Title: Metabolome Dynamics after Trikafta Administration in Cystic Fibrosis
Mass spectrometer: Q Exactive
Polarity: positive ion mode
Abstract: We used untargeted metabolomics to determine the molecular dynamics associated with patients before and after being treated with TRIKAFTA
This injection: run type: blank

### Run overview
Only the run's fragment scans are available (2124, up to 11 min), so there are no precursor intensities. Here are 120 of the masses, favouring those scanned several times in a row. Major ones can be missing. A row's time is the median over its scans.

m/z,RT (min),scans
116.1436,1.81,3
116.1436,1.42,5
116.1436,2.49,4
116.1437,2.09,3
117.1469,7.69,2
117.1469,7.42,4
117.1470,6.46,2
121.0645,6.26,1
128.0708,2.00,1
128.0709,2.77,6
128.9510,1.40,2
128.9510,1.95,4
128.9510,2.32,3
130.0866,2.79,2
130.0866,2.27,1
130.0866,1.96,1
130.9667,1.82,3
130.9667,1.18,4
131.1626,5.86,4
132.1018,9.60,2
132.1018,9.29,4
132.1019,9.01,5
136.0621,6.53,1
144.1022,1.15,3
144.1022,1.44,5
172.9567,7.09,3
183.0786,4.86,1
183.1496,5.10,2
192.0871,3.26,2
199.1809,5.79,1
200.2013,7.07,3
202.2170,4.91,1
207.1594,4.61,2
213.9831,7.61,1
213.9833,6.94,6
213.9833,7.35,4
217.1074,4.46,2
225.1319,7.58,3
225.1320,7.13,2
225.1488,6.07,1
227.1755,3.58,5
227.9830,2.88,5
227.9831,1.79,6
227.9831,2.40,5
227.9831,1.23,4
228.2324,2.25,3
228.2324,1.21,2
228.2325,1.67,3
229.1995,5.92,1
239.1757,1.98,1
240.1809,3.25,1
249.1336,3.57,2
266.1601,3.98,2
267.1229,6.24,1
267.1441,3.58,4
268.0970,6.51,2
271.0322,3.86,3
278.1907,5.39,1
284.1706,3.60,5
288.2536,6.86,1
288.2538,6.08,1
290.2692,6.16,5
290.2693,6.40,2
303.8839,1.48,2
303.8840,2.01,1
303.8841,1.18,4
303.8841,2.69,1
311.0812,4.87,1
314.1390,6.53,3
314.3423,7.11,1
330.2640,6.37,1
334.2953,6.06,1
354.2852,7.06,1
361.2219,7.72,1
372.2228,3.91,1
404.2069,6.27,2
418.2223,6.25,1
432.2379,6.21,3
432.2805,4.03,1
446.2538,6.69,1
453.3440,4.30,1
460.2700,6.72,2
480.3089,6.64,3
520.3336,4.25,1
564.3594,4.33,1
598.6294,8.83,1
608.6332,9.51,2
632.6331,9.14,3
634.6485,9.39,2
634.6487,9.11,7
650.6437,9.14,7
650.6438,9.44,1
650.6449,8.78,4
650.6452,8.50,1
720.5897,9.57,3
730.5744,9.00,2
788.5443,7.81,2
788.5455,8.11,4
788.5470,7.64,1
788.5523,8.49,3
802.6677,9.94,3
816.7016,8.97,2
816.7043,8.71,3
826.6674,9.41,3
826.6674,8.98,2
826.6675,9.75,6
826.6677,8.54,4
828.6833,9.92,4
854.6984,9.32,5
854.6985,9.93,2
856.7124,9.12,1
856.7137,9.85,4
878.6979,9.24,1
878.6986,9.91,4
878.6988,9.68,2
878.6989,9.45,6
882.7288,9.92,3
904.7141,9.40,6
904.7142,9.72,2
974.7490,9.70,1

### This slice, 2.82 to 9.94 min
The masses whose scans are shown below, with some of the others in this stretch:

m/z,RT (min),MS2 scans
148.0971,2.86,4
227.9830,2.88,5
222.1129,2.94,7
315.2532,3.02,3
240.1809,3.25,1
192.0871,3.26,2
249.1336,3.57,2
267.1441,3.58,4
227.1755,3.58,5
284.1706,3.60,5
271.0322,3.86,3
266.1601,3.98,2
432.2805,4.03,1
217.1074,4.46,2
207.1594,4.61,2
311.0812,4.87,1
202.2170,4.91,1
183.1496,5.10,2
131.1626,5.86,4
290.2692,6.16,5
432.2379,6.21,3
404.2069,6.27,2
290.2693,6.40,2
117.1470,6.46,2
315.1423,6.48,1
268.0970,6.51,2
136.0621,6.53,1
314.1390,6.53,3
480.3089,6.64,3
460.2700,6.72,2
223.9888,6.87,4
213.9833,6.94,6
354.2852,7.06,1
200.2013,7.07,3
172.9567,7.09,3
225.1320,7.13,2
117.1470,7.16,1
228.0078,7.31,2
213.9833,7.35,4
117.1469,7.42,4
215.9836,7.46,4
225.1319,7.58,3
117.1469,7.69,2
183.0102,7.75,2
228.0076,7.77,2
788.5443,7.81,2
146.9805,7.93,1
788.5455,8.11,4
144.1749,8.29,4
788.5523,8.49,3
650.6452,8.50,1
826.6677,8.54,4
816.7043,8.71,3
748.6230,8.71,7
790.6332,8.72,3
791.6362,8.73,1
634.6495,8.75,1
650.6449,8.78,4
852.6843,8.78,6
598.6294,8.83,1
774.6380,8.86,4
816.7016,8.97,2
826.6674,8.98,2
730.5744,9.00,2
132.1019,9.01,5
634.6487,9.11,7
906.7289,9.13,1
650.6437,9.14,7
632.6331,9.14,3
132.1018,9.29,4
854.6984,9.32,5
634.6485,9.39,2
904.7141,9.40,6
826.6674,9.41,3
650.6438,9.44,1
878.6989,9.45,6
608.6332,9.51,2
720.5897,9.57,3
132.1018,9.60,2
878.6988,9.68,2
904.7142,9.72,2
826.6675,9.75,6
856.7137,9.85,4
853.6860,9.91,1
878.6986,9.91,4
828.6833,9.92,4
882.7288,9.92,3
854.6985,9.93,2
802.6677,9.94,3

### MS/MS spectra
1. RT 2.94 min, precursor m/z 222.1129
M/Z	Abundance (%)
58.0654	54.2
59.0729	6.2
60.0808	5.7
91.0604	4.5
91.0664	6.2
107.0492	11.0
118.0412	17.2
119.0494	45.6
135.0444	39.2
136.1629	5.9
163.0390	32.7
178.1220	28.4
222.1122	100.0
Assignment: Assigned product ions: 135.0444 C8H7O2+, 119.0494 C8H7O+, 58.0654 C3H8N+. Ion formula C12H16NO3+; adduct and structure open. (p = 1.00)

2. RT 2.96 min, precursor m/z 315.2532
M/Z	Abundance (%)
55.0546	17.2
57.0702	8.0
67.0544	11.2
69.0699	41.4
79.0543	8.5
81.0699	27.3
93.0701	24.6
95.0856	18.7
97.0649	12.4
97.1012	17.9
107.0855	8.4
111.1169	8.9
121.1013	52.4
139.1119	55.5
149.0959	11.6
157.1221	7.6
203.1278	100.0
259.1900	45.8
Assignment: Dibutyl sebacate, C18H34O4, [M+H]+, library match (level 2). SMILES CCCCOC(=O)CCCCCCCCC(=O)OCCCC

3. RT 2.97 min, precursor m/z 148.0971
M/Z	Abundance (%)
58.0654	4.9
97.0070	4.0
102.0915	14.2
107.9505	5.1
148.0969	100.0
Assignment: Fragments: 102.0915 C5H12NO+, 58.0654 C3H8N+. Ion formula C6H14NO3+; adduct and structure open. (p = 1.00)

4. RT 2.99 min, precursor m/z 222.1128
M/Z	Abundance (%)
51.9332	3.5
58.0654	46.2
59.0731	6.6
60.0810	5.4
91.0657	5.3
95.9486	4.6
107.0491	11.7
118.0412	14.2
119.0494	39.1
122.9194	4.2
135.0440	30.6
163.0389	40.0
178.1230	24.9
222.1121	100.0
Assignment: Peaks explained: 178.1230 C11H16NO+, 163.0389 C9H7O3+, 135.0440 C8H7O2+, 119.0494 C8H7O+, 107.0491 C7H7O+, 58.0654 C3H8N+. Ion formula C12H16NO3+; adduct and structure open. (p = 1.00)

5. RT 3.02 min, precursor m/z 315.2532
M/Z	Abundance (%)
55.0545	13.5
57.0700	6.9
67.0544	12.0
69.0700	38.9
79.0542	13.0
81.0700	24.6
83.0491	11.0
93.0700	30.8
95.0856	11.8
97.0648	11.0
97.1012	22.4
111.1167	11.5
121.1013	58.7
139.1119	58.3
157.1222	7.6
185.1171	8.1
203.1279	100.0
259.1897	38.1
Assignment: Fragments: 203.1279 C10H19O4+, 121.1013 C9H13+. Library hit: Dibutyl sebacate; C18H34O4; [M+H]+; CCCCOC(=O)CCCCCCCCC(=O)OCCCC.

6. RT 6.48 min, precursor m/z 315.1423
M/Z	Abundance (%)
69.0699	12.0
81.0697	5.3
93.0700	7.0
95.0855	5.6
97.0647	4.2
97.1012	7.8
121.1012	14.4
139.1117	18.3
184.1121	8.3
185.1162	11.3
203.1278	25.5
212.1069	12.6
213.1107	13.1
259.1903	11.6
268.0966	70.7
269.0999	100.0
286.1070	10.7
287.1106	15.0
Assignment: Ion formula C18H20NO4+; adduct and structure open. What was isolated is the M+1 isotope of that ion.

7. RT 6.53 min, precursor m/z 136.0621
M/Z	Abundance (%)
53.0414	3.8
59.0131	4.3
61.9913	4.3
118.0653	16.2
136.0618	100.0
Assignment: Best ion formula, uncertain: C5H6N5+.

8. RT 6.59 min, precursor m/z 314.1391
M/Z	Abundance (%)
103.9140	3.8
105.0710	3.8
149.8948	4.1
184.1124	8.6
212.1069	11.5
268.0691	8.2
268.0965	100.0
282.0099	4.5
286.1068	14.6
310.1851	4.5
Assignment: [M+H]+ of C18H19NO4, probably Coumarin 314, CCOC(=O)c1cc2cc3c4c(c2oc1=O)CCCN4CCC3. (p = 0.89).
Structure candidates for C18H19NO4 [M+H]+, most likely first: Coumarin 314, CCOC(=O)c1cc2cc3c4c(c2oc1=O)CCCN4CCC3: 89%; something else: 11%

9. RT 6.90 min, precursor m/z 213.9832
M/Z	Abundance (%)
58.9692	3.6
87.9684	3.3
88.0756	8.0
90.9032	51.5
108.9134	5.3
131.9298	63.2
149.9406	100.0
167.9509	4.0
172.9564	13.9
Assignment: Reads as inorganic or metal-containing ion. (p = 0.80)

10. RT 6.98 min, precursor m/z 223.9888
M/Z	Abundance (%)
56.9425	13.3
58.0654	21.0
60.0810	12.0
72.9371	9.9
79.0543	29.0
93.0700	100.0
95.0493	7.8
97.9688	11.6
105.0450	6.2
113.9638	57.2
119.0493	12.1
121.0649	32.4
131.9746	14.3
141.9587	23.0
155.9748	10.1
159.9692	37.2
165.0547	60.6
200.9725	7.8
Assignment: Reads as inorganic or metal-containing ion. This scan alone may not settle the call. (p = 0.78)

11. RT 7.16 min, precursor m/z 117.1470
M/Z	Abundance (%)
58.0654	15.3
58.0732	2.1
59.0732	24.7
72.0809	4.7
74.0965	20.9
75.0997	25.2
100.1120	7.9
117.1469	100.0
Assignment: Neutral losses: C3H6 to 75.0997.

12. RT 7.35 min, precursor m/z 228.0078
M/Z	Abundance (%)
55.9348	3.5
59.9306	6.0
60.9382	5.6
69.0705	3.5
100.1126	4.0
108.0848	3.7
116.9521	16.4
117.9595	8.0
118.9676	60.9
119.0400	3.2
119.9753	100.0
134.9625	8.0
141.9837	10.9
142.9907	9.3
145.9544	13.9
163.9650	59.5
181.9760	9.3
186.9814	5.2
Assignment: Reads as inorganic or metal-containing ion. (p = 0.80)

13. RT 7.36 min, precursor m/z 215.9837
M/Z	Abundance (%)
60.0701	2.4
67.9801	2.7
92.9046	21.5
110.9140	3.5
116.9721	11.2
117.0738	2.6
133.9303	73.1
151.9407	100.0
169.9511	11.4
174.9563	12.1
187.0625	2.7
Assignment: Reads as inorganic or metal-containing ion. (p = 0.80)

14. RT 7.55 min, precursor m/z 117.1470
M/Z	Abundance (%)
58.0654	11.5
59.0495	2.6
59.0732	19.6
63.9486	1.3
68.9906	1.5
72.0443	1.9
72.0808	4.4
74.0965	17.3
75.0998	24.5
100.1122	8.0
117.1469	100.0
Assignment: Neutral losses: C3H6 to 75.0998.

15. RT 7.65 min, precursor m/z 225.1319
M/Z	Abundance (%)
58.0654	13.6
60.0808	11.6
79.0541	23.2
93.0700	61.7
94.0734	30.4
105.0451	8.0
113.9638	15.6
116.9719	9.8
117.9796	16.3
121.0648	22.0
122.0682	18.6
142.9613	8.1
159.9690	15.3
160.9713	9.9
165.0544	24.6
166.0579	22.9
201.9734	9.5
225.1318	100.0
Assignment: Neutral losses: C3H9N to 166.0579. Low-mass fragments fit 121.0648 C8H9O+, 93.0700 C7H9+, 79.0541 C6H7+, 60.0808 C3H10N+, 58.0654 C3H8N+.

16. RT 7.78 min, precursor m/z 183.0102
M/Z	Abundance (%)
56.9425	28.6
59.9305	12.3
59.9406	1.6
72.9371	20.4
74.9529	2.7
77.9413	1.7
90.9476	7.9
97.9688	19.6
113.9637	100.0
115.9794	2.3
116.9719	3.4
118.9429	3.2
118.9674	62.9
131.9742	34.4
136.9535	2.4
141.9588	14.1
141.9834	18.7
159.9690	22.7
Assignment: Reads as inorganic or metal-containing ion. (p = 0.80)

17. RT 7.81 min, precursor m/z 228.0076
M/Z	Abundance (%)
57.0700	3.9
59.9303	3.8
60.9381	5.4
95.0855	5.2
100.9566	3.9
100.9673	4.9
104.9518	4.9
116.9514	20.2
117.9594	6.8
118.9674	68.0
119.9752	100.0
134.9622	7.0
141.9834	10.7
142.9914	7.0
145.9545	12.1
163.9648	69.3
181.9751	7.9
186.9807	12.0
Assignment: Reads as inorganic or metal-containing ion. (p = 0.80)

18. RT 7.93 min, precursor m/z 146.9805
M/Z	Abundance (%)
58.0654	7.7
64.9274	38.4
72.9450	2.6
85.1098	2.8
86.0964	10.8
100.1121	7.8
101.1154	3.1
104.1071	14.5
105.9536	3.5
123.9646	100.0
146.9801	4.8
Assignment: Unknown.

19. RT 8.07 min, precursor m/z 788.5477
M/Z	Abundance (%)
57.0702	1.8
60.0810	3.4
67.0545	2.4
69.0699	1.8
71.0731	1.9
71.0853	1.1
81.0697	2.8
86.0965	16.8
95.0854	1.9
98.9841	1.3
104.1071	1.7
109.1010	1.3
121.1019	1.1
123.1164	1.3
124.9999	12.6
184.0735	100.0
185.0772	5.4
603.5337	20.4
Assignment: Assigned ions: 603.5337 C39H71O4+, 184.0735 C5H15NO4P+. Probably PS 36:2, C42H78NO10P, as [M+H]+. (p = 0.85)

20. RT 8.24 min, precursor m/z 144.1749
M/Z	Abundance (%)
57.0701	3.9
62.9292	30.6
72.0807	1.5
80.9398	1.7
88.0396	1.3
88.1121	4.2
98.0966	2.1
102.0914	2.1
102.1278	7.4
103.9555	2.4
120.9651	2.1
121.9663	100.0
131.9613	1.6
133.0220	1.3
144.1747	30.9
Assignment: Fragments: 102.1278 C6H16N+, 88.1121 C5H14N+. Best ion formula, uncertain: C9H22N+. Some main peaks are unassigned, so the spectrum may be mixed.

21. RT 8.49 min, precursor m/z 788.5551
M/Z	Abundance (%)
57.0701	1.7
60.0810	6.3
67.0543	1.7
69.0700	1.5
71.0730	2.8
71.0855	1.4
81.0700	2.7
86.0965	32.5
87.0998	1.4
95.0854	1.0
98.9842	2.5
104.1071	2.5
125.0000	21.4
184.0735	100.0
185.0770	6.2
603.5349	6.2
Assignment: Best ion formula, uncertain: C44H80NNaO7P+. (p = 0.89)

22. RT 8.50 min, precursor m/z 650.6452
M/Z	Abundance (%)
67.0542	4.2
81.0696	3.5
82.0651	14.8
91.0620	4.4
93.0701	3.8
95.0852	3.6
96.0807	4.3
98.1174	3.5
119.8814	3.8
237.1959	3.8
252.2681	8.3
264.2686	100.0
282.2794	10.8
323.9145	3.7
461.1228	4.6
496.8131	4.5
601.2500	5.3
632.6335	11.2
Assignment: Peaks explained: 632.6335 C42H82NO2+, 264.2686 C18H34N+, 82.0651 C5H8N+. Level 3: Cer 18:1;O2/24:0 | C42H83NO3 | [M+H]+.

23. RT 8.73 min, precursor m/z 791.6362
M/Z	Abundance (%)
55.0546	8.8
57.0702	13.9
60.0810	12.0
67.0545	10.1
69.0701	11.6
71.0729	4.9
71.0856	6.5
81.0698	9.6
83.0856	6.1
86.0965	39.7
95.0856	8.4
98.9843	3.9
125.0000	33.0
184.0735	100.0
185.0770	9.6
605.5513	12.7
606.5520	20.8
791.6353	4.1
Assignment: Ion formula C44H89NO8P+; adduct and structure open. What was isolated is the M+1 isotope of that ion. (p = 0.98)

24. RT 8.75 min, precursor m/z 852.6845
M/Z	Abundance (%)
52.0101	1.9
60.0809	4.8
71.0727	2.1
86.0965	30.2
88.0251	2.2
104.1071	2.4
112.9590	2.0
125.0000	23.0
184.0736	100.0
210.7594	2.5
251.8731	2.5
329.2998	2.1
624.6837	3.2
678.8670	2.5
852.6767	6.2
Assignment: Fragment formulas: 184.0736 C5H15NO4P+, 125.0000 C2H6O4P+, 86.0965 C5H12N+, 60.0809 C3H10N+. Lipid: PC O-42:4 (C50H94NO7P, [M+H]+). Only the total of carbons and double bonds is known.

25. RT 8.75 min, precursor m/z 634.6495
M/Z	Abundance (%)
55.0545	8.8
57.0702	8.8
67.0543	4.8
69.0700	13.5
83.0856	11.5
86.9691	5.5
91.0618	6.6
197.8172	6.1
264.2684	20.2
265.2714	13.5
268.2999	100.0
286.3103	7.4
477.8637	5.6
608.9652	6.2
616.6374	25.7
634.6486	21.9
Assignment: Ion formula C42H84NO2+; adduct and structure open. (p = 1.00)

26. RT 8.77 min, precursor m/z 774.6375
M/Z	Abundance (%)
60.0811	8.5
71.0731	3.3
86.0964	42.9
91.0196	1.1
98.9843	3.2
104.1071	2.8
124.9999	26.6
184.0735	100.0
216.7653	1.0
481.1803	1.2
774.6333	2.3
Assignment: [M+H]+ of PC O-36:1, C44H88NO7P (rule-based lipid annotation).

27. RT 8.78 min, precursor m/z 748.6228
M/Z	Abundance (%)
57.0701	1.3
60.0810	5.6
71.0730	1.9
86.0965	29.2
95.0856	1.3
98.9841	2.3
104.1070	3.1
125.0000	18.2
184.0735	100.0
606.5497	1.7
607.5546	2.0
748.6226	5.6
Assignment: [M+H]+ of PC O-34:0, C42H86NO7P (rule-based lipid annotation).

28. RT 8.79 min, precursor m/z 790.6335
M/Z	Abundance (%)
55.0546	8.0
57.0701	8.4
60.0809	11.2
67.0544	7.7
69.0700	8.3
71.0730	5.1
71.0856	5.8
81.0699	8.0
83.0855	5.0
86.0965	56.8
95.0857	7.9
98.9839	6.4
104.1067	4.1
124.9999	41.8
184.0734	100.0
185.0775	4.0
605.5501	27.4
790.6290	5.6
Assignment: Fragments: 184.0734 C5H15NO4P+, 124.9999 C2H6O4P+, 86.0965 C5H12N+. [M+H]+ of PC 36:0, C44H88NO8P (rule-based lipid annotation).

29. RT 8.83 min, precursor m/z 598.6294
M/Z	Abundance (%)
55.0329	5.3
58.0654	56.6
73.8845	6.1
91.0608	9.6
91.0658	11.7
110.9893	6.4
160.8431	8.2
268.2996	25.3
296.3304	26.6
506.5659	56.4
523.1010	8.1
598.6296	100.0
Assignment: Peaks explained: 506.5659 C35H72N+, 296.3304 C20H42N+, 268.2996 C18H38N+, 58.0654 C3H8N+. C42H80N+; most likely C42H80N as [M]+. No structure assigned. (p = 0.78).
Structure candidates for C42H80N [M]+, most likely first: benzyl-di(heptadecyl)-methylazanium, CCCCCCCCCCCCCCCCC[N+](C)(CCCCCCCCCCCCCCCCC)Cc1ccccc1: 29%; CCCCCCCCCCCCCCCCCC[N+](C)(CCCCCCCCCCCCCCCC)Cc1ccccc1 (in silico): 9%; something else: 62%

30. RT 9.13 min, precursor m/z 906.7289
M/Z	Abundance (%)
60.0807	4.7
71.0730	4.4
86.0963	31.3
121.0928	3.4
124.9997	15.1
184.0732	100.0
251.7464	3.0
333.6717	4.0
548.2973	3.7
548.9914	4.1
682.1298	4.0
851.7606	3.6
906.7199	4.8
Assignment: Fragments: 184.0732 C5H15NO4P+, 124.9997 C2H6O4P+, 86.0963 C5H12N+, 60.0807 C3H10N+. C54H101NO7P+; most likely C54H100NO7P as [M+H]+. No structure assigned. (p = 0.84)

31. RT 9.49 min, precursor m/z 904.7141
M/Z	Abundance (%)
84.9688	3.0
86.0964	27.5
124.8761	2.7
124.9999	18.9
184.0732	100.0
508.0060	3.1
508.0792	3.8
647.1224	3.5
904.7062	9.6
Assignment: Fragments: 184.0732 C5H15NO4P+, 124.9999 C2H6O4P+, 86.0964 C5H12N+. C54H99NO7P+; most likely C54H98NO7P as [M+H]+. No structure assigned. (p = 0.88)

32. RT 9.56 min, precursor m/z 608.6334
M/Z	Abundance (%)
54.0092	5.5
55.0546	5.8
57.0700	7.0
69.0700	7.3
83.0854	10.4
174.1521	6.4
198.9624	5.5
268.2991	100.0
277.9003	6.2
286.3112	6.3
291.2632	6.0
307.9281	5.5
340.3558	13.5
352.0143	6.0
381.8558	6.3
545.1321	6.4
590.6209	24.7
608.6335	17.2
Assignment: C40H82NO2+; most likely C40H81NO2 as [M+H]+. No structure assigned. (p = 0.81)

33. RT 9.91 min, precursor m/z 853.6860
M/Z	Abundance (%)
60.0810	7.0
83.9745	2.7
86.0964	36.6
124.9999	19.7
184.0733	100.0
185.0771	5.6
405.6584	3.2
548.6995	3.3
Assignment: Low-mass fragments fit 86.0964 C5H12N+, 60.0810 C3H10N+.

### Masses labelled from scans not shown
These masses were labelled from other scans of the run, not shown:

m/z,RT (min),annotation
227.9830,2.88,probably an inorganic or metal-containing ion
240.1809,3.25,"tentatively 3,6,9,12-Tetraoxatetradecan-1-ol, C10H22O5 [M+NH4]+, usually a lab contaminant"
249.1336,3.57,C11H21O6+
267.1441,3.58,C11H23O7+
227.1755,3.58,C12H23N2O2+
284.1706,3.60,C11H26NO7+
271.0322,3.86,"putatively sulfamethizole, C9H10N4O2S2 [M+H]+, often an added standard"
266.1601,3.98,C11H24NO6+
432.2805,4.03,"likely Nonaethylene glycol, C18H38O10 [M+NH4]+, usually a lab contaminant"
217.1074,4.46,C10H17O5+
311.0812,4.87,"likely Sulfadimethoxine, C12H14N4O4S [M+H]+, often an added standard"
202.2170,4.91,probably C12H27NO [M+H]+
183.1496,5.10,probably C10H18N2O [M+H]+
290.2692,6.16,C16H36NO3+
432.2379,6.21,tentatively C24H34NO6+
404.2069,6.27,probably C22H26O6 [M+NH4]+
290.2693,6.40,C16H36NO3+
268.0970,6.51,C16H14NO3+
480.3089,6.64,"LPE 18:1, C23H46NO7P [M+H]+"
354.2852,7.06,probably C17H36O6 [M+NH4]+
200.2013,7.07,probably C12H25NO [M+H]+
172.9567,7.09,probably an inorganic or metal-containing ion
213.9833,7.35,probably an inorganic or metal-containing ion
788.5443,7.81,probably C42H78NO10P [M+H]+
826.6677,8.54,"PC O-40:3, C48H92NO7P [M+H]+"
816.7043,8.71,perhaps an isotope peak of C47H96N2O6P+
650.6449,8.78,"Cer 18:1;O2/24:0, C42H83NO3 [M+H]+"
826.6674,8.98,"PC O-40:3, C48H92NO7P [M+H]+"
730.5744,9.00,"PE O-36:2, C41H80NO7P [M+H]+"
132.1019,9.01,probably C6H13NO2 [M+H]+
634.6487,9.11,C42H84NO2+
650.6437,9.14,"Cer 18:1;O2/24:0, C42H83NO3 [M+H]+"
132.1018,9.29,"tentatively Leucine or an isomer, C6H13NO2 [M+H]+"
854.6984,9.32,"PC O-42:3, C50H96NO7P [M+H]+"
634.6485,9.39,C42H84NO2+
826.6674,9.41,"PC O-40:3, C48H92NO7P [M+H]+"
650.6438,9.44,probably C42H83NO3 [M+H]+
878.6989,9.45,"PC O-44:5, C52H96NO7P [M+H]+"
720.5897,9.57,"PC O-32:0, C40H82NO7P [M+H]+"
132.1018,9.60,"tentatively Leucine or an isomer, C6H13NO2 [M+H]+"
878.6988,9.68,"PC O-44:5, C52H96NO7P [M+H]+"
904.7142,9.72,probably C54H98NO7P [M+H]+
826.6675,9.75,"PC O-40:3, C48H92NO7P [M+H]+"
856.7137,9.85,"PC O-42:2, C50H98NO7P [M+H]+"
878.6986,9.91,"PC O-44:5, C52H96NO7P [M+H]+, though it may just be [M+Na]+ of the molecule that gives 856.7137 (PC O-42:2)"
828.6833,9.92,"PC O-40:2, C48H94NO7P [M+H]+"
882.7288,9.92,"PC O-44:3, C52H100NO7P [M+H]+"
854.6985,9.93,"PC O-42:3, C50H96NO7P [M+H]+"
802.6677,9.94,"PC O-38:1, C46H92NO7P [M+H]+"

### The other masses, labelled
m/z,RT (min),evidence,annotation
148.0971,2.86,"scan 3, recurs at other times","C6H14NO3+ (perhaps background, or a peak's tail)"
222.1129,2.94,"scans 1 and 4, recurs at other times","C12H16NO3+ (perhaps background, or a peak's tail)"
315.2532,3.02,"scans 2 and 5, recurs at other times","putatively Dibutyl sebacate, C18H34O4 [M+H]+, usually a lab contaminant (perhaps background, or a peak's tail)"
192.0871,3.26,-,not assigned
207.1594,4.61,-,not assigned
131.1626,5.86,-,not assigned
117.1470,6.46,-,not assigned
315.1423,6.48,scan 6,perhaps an isotope peak of C18H20NO4+
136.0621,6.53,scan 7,tentatively C5H6N5+
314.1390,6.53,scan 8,"likely Coumarin 314, C18H19NO4 [M+H]+, usually a lab contaminant"
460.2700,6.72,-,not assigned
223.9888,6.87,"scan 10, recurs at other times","probably an inorganic or metal-containing ion (perhaps background, or a peak's tail)"
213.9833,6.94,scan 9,probably an inorganic or metal-containing ion
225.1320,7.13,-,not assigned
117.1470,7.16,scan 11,not assigned
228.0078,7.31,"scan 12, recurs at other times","probably an inorganic or metal-containing ion (perhaps background, or a peak's tail)"
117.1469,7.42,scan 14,not assigned
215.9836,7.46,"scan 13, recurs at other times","probably an inorganic or metal-containing ion (perhaps background, or a peak's tail)"
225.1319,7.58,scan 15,not assigned
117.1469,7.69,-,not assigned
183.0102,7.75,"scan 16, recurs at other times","probably an inorganic or metal-containing ion (perhaps background, or a peak's tail)"
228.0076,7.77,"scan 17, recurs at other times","probably an inorganic or metal-containing ion (perhaps background, or a peak's tail)"
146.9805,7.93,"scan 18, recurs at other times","not assigned (perhaps background, or a peak's tail)"
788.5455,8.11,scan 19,"likely PS 36:2, C42H78NO10P [M+H]+"
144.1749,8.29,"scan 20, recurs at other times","tentatively C9H22N+ (the spectrum may be mixed) (perhaps background, or a peak's tail)"
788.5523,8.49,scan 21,tentatively C44H80NNaO7P+
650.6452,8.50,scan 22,"Cer 18:1;O2/24:0, C42H83NO3 [M+H]+"
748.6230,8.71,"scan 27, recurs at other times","PC O-34:0, C42H86NO7P [M+H]+ (perhaps background, or a peak's tail)"
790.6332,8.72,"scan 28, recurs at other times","PC 36:0, C44H88NO8P [M+H]+ (perhaps background, or a peak's tail)"
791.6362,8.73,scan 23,perhaps an isotope peak of C44H89NO8P+
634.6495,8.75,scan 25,C42H84NO2+
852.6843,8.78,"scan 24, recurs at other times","PC O-42:4, C50H94NO7P [M+H]+ (perhaps background, or a peak's tail)"
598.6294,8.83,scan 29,probably C42H80N [M]+
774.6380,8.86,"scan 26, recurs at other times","PC O-36:1, C44H88NO7P [M+H]+ (perhaps background, or a peak's tail)"
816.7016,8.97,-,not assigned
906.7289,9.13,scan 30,probably C54H100NO7P [M+H]+
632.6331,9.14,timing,probably [M+H-H2O]+ of the molecule that gives 650.6437 (Cer 18:1;O2/24:0)
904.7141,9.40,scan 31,probably C54H98NO7P [M+H]+
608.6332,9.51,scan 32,probably C40H81NO2 [M+H]+
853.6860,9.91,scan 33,not assigned

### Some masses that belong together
- At 9.14 min, 2 masses probably come from one molecule, Cer 18:1;O2/24:0 (C42H83NO3): 650.6437 [M+H]+ and 632.6331 [M+H-H2O]+.